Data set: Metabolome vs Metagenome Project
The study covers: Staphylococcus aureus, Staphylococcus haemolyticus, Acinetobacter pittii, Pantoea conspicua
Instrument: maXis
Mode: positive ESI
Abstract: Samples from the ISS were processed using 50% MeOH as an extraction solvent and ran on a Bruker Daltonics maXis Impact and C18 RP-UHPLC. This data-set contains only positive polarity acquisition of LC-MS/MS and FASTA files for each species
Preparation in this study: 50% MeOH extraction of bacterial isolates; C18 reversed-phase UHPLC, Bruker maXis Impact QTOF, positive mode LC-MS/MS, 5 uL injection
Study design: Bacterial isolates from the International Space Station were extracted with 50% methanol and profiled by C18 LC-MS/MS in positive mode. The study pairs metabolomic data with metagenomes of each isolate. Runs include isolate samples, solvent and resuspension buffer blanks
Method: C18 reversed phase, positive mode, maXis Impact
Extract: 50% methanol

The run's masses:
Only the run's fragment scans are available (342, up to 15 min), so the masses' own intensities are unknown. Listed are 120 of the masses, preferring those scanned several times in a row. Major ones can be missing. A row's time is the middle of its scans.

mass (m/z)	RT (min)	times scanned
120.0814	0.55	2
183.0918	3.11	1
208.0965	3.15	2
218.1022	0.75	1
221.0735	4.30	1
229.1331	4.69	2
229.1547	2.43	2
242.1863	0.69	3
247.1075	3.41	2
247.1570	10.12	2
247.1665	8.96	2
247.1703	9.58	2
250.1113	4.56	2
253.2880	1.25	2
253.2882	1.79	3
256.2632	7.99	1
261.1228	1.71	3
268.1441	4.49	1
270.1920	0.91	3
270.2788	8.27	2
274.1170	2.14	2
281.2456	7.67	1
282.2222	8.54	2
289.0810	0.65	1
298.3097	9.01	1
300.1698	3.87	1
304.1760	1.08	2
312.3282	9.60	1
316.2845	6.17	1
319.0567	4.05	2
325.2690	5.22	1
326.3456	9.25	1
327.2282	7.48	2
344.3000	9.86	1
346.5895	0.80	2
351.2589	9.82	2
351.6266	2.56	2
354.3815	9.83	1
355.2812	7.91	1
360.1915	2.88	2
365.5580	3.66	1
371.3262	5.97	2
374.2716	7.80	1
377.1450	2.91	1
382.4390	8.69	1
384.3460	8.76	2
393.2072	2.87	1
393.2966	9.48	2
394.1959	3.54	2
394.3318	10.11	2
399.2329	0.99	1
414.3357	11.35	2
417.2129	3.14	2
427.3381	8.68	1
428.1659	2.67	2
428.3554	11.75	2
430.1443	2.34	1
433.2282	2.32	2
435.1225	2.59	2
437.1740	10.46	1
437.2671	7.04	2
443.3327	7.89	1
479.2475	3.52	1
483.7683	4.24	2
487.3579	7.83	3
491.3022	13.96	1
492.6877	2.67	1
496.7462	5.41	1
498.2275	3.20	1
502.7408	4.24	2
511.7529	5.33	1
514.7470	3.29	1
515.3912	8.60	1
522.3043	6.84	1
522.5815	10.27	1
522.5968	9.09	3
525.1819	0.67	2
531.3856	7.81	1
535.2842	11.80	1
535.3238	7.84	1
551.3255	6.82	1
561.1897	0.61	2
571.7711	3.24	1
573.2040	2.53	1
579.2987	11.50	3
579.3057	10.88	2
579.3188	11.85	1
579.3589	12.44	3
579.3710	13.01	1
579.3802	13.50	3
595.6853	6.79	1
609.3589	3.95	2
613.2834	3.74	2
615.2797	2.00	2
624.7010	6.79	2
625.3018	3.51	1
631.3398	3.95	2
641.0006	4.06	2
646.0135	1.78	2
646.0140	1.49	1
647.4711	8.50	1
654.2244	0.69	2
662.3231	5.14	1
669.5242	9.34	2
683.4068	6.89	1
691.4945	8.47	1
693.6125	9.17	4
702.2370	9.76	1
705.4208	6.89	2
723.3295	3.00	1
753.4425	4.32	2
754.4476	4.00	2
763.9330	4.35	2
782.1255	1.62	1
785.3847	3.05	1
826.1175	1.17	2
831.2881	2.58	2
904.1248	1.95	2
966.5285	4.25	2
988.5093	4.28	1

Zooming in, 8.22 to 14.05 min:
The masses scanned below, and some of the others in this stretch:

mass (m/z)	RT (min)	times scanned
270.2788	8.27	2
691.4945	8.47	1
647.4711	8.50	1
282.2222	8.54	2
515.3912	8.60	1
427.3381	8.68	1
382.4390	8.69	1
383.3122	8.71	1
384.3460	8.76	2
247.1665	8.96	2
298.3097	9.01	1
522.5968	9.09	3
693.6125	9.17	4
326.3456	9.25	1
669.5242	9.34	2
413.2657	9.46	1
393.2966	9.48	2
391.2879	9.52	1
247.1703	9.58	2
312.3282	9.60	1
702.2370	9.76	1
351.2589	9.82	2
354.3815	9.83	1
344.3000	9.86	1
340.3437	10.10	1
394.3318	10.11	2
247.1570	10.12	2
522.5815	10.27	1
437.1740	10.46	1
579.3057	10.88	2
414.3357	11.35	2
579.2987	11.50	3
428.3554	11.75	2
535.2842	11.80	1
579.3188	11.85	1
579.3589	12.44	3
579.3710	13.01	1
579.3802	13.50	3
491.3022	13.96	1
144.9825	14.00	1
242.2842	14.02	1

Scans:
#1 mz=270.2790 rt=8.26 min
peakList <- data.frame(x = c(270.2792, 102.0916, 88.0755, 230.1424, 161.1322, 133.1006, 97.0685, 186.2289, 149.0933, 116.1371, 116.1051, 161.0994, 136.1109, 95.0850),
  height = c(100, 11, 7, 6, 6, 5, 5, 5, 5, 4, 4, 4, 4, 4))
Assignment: The ion is C17H36NO+.

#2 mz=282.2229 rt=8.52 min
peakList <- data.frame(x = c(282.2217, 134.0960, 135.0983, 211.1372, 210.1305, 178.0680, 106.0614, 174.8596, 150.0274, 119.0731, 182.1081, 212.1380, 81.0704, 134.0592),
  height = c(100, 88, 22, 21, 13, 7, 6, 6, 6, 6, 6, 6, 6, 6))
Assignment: Likely formula C20H27N ([M+H]+, ion C20H28N+). A better scan would help confirm this.
Candidates for C20H27N [M+H]+, with the chance of each: Alverine, CCN(CCCc1ccccc1)CCCc1ccccc1 (0.08); DBDPA, CC(C)(C)c1ccc(Nc2ccc(C(C)(C)C)cc2)cc1 (0.03); not listed (0.89)
Peaks: 81.0704: C6H9+; 134.0960: C9H12N+; 282.2217: C20H28N+ (precursor)

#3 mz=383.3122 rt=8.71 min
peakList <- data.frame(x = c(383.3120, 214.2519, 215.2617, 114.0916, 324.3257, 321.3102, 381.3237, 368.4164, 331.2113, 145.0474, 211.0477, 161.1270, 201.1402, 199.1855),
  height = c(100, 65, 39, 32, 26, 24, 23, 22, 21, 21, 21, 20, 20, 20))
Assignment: Small ions: 114.0916 C6H12NO+. Formula: undetermined. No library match.

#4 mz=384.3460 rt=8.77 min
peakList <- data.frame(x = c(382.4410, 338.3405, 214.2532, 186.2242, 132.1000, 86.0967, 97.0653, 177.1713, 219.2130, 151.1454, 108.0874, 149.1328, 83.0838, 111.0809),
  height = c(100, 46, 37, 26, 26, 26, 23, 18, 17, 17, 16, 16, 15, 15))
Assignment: Best ion formula, uncertain: C23H46NO3+. A better scan would help confirm this. Some main peaks are unassigned, so the spectrum may be mixed.

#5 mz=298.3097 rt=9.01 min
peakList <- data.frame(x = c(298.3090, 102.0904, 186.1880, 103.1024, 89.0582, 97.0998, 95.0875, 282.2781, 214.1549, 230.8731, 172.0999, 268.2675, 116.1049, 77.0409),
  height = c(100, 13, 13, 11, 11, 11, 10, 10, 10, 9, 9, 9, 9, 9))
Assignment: Best ion formula, uncertain: C19H40NO+.

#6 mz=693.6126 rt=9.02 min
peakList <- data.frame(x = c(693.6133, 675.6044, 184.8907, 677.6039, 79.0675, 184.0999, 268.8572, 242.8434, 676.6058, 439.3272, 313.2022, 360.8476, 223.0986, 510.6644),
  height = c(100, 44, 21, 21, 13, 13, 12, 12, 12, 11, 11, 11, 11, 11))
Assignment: Best ion formula, uncertain: C42H81N2O5+.

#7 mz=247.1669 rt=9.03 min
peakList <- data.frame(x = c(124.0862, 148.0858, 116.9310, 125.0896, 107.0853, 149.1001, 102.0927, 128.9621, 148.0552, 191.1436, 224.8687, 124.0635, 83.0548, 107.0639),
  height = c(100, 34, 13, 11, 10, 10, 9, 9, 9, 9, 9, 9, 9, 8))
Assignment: The ion is C12H19N6+. A better scan would help confirm this.
Peaks: 107.0853: C8H11+; 124.0862: C6H10N3+; 148.0858: C8H10N3+ (loss of C4H9N3)

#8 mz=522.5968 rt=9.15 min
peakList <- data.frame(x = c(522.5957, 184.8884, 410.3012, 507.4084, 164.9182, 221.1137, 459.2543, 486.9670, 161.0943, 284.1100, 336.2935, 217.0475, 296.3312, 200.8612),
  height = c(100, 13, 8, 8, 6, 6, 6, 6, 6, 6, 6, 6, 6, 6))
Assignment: Best ion formula, uncertain: C36H76N+.

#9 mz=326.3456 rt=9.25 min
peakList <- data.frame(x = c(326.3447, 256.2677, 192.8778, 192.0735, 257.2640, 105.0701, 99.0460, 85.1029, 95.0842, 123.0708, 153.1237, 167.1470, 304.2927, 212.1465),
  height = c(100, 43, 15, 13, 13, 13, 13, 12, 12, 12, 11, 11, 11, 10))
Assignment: Small ions: 105.0701 C8H9+. Formula: undetermined. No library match.

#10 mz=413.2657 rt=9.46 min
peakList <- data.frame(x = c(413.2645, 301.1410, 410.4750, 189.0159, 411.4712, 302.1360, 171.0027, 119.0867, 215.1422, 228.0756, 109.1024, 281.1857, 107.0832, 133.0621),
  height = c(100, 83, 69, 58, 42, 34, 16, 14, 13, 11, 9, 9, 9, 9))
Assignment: [M+Na]+ of C24H38O4; a weak lead is Dioctyl Phthalate, CCCCCCCCOC(=O)c1ccccc1C(=O)OCCCCCCCC or something close to it.

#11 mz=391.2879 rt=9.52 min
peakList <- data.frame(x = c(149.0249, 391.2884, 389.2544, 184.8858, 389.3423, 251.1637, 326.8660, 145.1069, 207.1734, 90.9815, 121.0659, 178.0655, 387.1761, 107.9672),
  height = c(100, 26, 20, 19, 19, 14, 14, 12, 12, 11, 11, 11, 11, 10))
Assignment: Formula: undetermined. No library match.

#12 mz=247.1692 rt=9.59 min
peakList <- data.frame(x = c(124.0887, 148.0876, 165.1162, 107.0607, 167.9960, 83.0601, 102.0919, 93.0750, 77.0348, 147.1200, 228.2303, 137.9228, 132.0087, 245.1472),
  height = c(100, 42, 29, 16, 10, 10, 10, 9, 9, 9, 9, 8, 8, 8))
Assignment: The ion is C16H23O2+.
Peaks: 148.0876: C10H12O+•

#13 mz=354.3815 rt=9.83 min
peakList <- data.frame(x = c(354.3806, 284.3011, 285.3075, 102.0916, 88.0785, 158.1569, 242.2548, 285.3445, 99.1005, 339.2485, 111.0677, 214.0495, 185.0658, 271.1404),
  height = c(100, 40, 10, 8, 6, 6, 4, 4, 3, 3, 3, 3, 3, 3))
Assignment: Small ions: 102.0916 C5H12NO+. Formula: undetermined. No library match.

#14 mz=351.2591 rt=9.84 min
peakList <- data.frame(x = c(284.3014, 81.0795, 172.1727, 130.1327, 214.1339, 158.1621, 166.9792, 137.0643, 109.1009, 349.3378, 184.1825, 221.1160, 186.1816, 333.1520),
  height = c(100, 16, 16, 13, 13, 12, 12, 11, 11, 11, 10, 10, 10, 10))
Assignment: Small ions: 130.1327 C6H16N3+, 109.1009 C8H13+. Formula: undetermined. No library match.

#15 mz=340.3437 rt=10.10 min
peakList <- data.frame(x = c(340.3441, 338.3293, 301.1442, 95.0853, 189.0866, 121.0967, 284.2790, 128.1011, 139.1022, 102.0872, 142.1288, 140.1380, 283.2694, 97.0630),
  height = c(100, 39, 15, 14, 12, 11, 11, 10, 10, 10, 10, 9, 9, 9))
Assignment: Small ions: 121.0967 C4H13N2O2+, 95.0853 C7H11+. Formula: undetermined. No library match.

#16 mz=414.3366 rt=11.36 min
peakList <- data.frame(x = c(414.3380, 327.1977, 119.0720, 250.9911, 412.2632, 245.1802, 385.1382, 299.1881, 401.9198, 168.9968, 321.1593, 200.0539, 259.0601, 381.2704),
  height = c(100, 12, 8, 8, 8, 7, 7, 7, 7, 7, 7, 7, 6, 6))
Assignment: Best ion formula, uncertain: C27H44NO2+.

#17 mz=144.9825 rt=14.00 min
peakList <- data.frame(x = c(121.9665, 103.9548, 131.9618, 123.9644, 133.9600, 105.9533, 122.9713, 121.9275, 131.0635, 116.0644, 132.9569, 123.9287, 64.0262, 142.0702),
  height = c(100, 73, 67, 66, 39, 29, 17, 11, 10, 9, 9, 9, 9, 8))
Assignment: Likely inorganic or metal-containing ion.

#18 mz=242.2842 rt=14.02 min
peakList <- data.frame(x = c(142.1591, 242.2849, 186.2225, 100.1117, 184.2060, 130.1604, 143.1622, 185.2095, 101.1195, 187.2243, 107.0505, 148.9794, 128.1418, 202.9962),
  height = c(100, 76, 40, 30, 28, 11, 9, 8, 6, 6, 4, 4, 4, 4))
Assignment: The ion is C16H36N+. A better scan would help confirm this.
Peaks: 100.1117: C6H14N+; 142.1591: C9H20N+; 184.2060: C12H26N+ (loss of C4H10); 186.2225: C12H28N+ (loss of C4H8); 242.2849: C16H36N+ (precursor)

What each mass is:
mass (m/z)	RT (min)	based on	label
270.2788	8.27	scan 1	probably C17H36NO+
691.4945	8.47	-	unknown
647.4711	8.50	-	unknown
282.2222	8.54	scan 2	probably C20H27N [M+H]+
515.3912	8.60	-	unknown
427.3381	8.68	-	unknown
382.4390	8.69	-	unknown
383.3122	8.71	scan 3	unknown
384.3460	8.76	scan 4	tentatively C23H46NO3+ (the spectrum may be mixed)
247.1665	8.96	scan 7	probably C12H19N6+
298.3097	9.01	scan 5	tentatively C19H40NO+
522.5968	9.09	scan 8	tentatively C36H76N+
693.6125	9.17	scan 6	tentatively C42H81N2O5+
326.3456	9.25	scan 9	unknown
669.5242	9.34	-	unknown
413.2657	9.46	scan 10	tentatively Dioctyl Phthalate or an isomer, C24H38O4 [M+Na]+, usually a lab contaminant
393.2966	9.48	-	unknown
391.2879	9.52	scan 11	unknown
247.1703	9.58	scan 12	C16H23O2+
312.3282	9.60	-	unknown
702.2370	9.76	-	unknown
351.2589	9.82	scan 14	unknown
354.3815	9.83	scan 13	unknown
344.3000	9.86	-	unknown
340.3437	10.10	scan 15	unknown
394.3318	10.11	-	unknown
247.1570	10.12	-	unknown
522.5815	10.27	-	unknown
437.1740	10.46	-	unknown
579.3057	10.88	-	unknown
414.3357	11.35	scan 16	tentatively C27H44NO2+
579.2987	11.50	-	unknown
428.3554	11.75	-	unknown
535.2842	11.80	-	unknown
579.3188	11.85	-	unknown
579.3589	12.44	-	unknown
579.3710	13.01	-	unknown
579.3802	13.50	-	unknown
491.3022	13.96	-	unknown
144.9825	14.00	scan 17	probably an inorganic or metal-containing ion
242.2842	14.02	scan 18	probably C16H36N+